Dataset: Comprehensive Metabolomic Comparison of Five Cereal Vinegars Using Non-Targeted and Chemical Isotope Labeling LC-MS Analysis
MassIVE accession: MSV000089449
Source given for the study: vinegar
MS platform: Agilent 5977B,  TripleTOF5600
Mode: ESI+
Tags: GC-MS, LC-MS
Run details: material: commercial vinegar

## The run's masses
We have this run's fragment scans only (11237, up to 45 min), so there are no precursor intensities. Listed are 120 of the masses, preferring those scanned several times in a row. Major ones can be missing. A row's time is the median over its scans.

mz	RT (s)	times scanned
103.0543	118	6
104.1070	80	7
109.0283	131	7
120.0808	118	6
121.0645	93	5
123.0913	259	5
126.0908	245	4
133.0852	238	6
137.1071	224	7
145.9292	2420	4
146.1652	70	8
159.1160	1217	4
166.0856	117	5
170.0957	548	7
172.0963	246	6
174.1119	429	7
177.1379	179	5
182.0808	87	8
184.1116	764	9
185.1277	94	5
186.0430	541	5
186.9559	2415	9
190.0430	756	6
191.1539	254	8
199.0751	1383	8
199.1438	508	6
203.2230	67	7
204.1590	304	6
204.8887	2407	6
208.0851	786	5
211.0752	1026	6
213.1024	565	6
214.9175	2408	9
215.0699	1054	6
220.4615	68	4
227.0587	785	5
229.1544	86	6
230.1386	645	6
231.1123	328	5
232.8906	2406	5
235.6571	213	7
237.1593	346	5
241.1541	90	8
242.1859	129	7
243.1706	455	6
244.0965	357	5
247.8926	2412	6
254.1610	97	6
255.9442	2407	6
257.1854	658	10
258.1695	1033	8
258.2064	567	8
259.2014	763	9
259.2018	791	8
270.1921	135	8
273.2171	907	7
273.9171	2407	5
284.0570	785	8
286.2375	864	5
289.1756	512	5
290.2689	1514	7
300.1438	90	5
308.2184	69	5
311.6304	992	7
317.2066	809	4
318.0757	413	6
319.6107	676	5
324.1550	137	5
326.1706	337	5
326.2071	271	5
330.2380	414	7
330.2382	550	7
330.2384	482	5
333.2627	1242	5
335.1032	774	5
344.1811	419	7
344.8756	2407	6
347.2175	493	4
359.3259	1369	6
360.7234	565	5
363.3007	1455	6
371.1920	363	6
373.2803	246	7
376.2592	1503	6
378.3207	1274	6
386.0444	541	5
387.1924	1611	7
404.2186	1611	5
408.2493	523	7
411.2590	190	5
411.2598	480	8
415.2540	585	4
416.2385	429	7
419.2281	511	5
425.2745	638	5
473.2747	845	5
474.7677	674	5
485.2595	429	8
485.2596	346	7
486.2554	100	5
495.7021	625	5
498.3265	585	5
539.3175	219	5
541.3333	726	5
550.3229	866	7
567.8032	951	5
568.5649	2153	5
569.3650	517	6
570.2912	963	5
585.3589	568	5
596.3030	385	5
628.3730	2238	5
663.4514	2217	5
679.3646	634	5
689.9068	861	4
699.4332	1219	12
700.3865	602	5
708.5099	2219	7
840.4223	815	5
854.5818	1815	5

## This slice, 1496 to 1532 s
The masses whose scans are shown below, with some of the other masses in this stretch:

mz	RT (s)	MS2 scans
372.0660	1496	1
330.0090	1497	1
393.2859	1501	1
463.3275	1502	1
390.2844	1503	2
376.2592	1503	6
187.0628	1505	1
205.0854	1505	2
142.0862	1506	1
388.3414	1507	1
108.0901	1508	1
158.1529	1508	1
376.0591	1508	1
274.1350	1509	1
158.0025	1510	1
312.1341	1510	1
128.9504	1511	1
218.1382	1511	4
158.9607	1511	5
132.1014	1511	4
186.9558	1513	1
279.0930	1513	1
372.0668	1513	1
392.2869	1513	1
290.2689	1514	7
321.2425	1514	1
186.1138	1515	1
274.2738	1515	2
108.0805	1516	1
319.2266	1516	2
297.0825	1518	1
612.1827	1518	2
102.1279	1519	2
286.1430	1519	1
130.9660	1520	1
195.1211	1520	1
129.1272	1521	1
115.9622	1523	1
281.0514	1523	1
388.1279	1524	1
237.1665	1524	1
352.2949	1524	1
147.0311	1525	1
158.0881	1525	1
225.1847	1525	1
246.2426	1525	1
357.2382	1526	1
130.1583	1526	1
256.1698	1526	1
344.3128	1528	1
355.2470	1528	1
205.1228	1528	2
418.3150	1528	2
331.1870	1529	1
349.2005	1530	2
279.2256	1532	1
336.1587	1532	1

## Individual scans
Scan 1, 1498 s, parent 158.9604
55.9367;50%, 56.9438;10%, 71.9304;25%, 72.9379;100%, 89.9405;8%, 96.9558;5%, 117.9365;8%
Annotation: Reads as inorganic or metal-containing ion. Confidence 0.80.

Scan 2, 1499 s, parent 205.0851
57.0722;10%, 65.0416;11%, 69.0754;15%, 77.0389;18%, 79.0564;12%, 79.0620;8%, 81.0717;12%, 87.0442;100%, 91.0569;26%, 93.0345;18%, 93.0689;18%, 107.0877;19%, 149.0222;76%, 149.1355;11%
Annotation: Losses from the precursor: C4H8 to 149.0222. By mass alone: 93.0345 C6H5O+, 87.0442 C4H7O2+, 77.0389 C6H5+. No confident formula. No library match.

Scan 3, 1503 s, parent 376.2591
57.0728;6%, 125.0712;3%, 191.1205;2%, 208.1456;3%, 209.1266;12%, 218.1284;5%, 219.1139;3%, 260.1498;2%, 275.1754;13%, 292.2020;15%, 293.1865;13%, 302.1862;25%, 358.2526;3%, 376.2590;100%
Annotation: Tentatively CC(C)(C)C(=O)Nc1cc(NC(=O)C(C)(C)C)cc(NC(=O)C(C)(C)C)c1 (C21H33N3O3, [M+H]+). Confidence 0.69.
Chance of each structure for C21H33N3O3 [M+H]+: CC(C)(C)C(=O)Nc1cc(NC(=O)C(C)(C)C)cc(NC(=O)C(C)(C)C)c1 (0.69) | none of these (0.31)
Assigned peaks: 376.2590 C21H34N3O3+ (precursor) | 302.1862 C17H24N3O2+ | 293.1865 C16H25N2O3+ | 292.2020 C16H26N3O2+ | 275.1754 C16H23N2O2+ | 219.1139 C12H15N2O2+ | 218.1284 C12H16N3O+ | 208.1456 C11H18N3O+ | 125.0712 C6H9N2O+

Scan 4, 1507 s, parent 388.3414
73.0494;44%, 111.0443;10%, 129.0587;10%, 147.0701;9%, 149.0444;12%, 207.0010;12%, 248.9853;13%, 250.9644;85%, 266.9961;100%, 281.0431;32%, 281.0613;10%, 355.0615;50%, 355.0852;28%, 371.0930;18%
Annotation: Ion formula probably C22H46NO4+. This spectrum alone may not be enough to confirm it. Some main peaks are unassigned, so the spectrum may be mixed.

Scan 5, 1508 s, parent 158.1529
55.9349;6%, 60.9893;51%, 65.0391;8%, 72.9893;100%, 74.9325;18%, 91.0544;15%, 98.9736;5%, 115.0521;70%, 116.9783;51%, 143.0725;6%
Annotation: No confident formula. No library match.

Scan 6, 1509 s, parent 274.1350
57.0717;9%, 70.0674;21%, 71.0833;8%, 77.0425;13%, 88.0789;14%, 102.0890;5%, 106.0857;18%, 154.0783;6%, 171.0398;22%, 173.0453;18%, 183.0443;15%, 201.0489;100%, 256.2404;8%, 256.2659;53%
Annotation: By mass alone: 106.0857 C4H12NO2+. No confident formula. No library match.

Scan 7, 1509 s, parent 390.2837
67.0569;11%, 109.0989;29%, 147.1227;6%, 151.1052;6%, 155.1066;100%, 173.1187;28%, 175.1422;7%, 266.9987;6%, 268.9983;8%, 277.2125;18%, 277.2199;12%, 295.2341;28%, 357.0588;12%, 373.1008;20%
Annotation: Ion formula probably C20H40NO6+. This spectrum alone may not be enough to confirm it.

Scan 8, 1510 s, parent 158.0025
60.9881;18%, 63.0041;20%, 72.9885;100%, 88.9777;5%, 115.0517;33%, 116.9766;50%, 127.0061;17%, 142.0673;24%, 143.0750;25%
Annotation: Reads as inorganic or metal-containing ion. Confidence 0.80.

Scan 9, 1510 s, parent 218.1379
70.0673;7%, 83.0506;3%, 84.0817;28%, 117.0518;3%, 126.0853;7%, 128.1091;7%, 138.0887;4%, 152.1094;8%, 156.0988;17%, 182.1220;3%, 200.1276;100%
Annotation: Ion formula probably C10H20NO4+. Another ion of the same compound would help confirm this. Confidence 0.83.
Assigned peaks: 200.1276 C10H18NO3+ | 84.0817 C5H10N+

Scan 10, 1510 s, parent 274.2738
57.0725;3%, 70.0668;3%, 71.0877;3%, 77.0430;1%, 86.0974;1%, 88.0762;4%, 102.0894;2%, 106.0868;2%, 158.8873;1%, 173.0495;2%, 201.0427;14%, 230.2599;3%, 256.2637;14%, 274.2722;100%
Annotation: Losses from the precursor: H2O to 256.2637. By mass alone: 106.0868 C4H12NO2+, 88.0762 C4H10NO+, 86.0974 C5H12N+. No confident formula. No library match.

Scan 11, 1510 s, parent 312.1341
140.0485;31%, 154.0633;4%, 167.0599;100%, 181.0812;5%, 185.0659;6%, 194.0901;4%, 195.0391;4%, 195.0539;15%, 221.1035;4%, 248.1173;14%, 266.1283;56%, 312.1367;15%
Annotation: Tentatively CC(C)C(NC(=O)c1cc2c(cn1)[nH]c1ccccc12)C(=O)O (C17H17N3O3, [M+H]+). Confidence 0.51.
Chance of each structure for C17H17N3O3 [M+H]+: CC(C)C(NC(=O)c1cc2c(cn1)[nH]c1ccccc12)C(=O)O (0.51) | none of these (0.49)
Assigned peaks: 312.1367 C17H18N3O3+ (precursor) | 266.1283 C16H16N3O+ | 248.1173 C16H14N3+ | 167.0599 C11H7N2+

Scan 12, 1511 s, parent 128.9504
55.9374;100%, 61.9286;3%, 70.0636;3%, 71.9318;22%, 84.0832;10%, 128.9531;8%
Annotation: Reads as inorganic or metal-containing ion. Confidence 0.80.

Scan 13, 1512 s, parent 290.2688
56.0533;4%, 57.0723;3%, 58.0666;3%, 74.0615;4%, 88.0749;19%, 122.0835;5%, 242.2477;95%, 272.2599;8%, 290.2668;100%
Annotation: Ranked ion formulas (unconfirmed): C16H36NO3+, score 0.90. The first would be C16H35NO3 as [M+H]+. Assuming C16H36NO3+: fragments: 272.2599 C16H34NO2+, 242.2477 C15H32NO+, 88.0749 C4H10NO+. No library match.

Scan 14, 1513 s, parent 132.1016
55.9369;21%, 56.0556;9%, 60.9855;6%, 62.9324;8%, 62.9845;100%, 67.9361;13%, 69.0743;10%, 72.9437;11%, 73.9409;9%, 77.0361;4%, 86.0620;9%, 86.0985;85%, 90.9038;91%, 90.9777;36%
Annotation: The ion is C6H14NO2+. Some main peaks are unassigned, so the spectrum may be mixed.

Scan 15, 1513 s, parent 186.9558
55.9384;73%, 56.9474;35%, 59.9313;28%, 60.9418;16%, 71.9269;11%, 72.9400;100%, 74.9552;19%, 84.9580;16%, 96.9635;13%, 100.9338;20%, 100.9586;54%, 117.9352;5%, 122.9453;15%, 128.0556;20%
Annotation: Reads as inorganic or metal-containing ion. Confidence 0.80.

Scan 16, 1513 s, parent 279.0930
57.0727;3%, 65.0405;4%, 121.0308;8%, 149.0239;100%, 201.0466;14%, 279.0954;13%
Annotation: The ion is C18H16OP+. Some main peaks are unassigned, so the spectrum may be mixed.

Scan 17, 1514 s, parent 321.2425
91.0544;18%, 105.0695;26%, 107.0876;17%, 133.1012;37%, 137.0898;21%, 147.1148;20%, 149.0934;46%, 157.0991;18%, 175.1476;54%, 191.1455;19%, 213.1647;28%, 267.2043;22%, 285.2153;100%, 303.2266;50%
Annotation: The ion is C20H33O3+. Some main peaks are unassigned, so the spectrum may be mixed.

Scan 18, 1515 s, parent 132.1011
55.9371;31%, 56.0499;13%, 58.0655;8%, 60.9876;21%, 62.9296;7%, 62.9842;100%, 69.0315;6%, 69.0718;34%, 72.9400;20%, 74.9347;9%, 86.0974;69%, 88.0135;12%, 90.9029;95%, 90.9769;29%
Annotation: The ion is C6H14NO2+. Some main peaks are unassigned, so the spectrum may be mixed.

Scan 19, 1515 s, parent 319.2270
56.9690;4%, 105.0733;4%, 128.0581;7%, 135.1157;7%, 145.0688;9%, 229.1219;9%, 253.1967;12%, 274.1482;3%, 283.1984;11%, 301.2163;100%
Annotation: The ion is C20H31O3+. Confidence 0.98.
Assigned peaks: 301.2163 C20H29O2+ | 253.1967 C19H25+

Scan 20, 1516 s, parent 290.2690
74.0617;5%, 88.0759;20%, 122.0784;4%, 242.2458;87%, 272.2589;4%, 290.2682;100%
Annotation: The ion is C16H36NO3+. A better scan would help confirm this.

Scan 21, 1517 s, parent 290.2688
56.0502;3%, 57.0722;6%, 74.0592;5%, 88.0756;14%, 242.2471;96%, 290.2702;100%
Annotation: Likely formula C16H35NO3 ([M+H]+, ion C16H36NO3+). Confidence 0.87.
Chance of each structure for C16H35NO3 [M+H]+: N,N-bis(2-hydroxyethyl)dodecan-1-amine oxide, CCCCCCCCCCCC[N+]([O-])(CCO)CCO (0.49) | none of these (0.51)
Assigned peaks: 290.2702 C16H36NO3+ (precursor) | 242.2471 C15H32NO+ | 88.0756 C4H10NO+ | 74.0592 C3H8NO+

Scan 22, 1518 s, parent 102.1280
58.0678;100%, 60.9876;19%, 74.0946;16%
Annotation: Ion formula probably C6H16N+. This spectrum alone may not be enough to confirm it. Some main peaks are unassigned, so the spectrum may be mixed.

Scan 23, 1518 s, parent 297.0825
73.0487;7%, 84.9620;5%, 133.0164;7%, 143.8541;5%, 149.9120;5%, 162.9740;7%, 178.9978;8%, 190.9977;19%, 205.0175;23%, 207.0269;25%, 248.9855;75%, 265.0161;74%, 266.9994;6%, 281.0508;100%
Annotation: Reads as siloxane background ion. Confidence 0.95.

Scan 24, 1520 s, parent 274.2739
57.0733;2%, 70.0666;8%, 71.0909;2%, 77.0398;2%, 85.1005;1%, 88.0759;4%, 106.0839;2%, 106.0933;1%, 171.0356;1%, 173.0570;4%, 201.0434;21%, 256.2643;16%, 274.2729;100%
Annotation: The ion is C16H36NO2+.

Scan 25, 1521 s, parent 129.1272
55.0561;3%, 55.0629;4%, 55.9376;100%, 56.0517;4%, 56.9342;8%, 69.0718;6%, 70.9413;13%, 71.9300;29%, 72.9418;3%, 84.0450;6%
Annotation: Likely formula C8H16O ([M+H]+, ion C8H17O+). Some main peaks are unassigned, so the spectrum may be mixed.

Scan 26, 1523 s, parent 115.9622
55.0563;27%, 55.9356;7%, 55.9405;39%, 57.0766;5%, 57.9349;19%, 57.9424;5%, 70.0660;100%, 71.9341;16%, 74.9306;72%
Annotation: Losses from the precursor: C2H4O2 to 55.9405. No confident formula. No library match.

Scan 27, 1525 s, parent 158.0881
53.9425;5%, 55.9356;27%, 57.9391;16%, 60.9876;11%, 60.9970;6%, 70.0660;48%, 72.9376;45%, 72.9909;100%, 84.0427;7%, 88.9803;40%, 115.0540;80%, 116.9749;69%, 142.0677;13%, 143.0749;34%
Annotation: No confident formula. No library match.

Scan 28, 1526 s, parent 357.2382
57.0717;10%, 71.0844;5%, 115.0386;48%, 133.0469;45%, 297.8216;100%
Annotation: Ion formula probably C18H33N2O5+. A better scan would help confirm this. Some main peaks are unassigned, so the spectrum may be mixed.

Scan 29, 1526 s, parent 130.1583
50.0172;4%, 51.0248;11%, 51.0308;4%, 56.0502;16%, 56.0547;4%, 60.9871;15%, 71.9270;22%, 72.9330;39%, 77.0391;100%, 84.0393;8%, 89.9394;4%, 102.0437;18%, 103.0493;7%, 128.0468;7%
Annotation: Ion formula probably C8H20N+. This spectrum alone may not be enough to confirm it. Some main peaks are unassigned, so the spectrum may be mixed.

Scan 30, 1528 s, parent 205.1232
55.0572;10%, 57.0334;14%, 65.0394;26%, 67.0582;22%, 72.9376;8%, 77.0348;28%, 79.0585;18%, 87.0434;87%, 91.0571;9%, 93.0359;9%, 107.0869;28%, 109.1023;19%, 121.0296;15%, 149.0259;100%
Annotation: By mass alone: 109.1023 C8H13+, 87.0434 C4H7O2+, 65.0394 C5H5+, 57.0334 C3H5O+. No confident formula. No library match.

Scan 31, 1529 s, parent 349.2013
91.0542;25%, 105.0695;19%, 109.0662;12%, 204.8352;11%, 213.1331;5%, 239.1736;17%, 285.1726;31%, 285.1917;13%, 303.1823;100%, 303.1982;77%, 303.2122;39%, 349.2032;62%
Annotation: The ion is C20H29O5+. A better scan would help confirm this.

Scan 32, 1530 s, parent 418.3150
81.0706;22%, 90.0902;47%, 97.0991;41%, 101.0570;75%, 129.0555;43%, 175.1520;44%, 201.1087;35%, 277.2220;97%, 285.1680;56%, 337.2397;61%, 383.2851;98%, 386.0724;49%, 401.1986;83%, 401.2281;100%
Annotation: By mass alone: 129.0555 C6H9O3+, 81.0706 C6H9+. No confident formula. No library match.

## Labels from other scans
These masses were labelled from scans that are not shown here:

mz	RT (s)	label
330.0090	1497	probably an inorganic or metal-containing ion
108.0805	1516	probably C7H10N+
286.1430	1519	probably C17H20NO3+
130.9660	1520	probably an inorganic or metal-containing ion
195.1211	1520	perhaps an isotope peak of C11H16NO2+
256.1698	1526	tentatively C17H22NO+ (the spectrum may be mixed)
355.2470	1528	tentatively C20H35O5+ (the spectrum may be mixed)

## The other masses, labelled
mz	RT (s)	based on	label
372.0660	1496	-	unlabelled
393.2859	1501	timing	probably [M+NH4]+ of the molecule that gives 376.2592 (C21H33N3O3), usually a lab contaminant
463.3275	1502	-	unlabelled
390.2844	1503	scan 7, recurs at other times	tentatively C20H40NO6+ (perhaps background, or a peak's tail)
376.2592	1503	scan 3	tentatively CC(C)(C)C(=O)Nc1cc(NC(=O)C(C)(C)C)cc(NC(=O)C(C)(C)C)c1, C21H33N3O3 [M+H]+, usually a lab contaminant
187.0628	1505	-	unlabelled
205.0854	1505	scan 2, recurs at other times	unlabelled (perhaps background, or a peak's tail)
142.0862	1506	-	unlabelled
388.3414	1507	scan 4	tentatively C22H46NO4+ (the spectrum may be mixed)
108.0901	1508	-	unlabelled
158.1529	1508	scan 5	unlabelled
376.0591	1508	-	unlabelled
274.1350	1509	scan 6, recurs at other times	unlabelled (perhaps background, or a peak's tail)
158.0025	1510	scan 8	probably an inorganic or metal-containing ion
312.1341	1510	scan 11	tentatively CC(C)C(NC(=O)c1cc2c(cn1)[nH]c1ccccc12)C(=O)O, C17H17N3O3 [M+H]+
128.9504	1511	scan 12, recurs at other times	probably an inorganic or metal-containing ion (perhaps background, or a peak's tail)
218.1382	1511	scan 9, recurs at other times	tentatively C10H20NO4+ (perhaps background, or a peak's tail)
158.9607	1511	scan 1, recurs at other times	probably an inorganic or metal-containing ion (perhaps background, or a peak's tail)
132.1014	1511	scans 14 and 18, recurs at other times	probably C6H14NO2+ (the spectrum may be mixed) (perhaps background, or a peak's tail)
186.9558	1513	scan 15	probably an inorganic or metal-containing ion
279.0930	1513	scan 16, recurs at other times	probably C18H16OP+ (the spectrum may be mixed) (perhaps background, or a peak's tail)
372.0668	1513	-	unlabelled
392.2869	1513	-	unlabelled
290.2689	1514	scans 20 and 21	probably C16H35NO3 [M+H]+
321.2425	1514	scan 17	probably C20H33O3+ (the spectrum may be mixed)
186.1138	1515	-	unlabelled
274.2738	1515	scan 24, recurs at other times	probably C16H36NO2+ (perhaps background, or a peak's tail)
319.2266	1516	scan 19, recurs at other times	C20H31O3+ (perhaps background, or a peak's tail)
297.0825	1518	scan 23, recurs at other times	probably a siloxane background ion (perhaps background, or a peak's tail)
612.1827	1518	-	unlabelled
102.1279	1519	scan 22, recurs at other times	tentatively C6H16N+ (the spectrum may be mixed) (perhaps background, or a peak's tail)
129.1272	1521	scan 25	probably C8H16O [M+H]+ (the spectrum may be mixed)
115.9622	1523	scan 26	unlabelled
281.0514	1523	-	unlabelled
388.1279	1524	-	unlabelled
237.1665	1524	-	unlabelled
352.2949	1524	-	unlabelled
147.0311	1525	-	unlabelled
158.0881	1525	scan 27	unlabelled
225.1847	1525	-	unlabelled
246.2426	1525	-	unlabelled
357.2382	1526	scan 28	tentatively C18H33N2O5+ (the spectrum may be mixed)
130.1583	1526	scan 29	tentatively C8H20N+ (the spectrum may be mixed)
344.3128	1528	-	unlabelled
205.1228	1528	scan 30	unlabelled
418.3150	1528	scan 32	unlabelled
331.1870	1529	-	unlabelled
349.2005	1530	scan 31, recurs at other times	probably C20H29O5+ (perhaps background, or a peak's tail)
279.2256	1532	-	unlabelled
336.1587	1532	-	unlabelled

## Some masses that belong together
- At 1503 s, 2 masses probably come from one molecule, tentatively CC(C)(C)C(=O)Nc1cc(NC(=O)C(C)(C)C)cc(NC(=O)C(C)(C)C)c1 (C21H33N3O3), usually a lab contaminant: 376.2592 [M+H]+ and 393.2859 [M+NH4]+.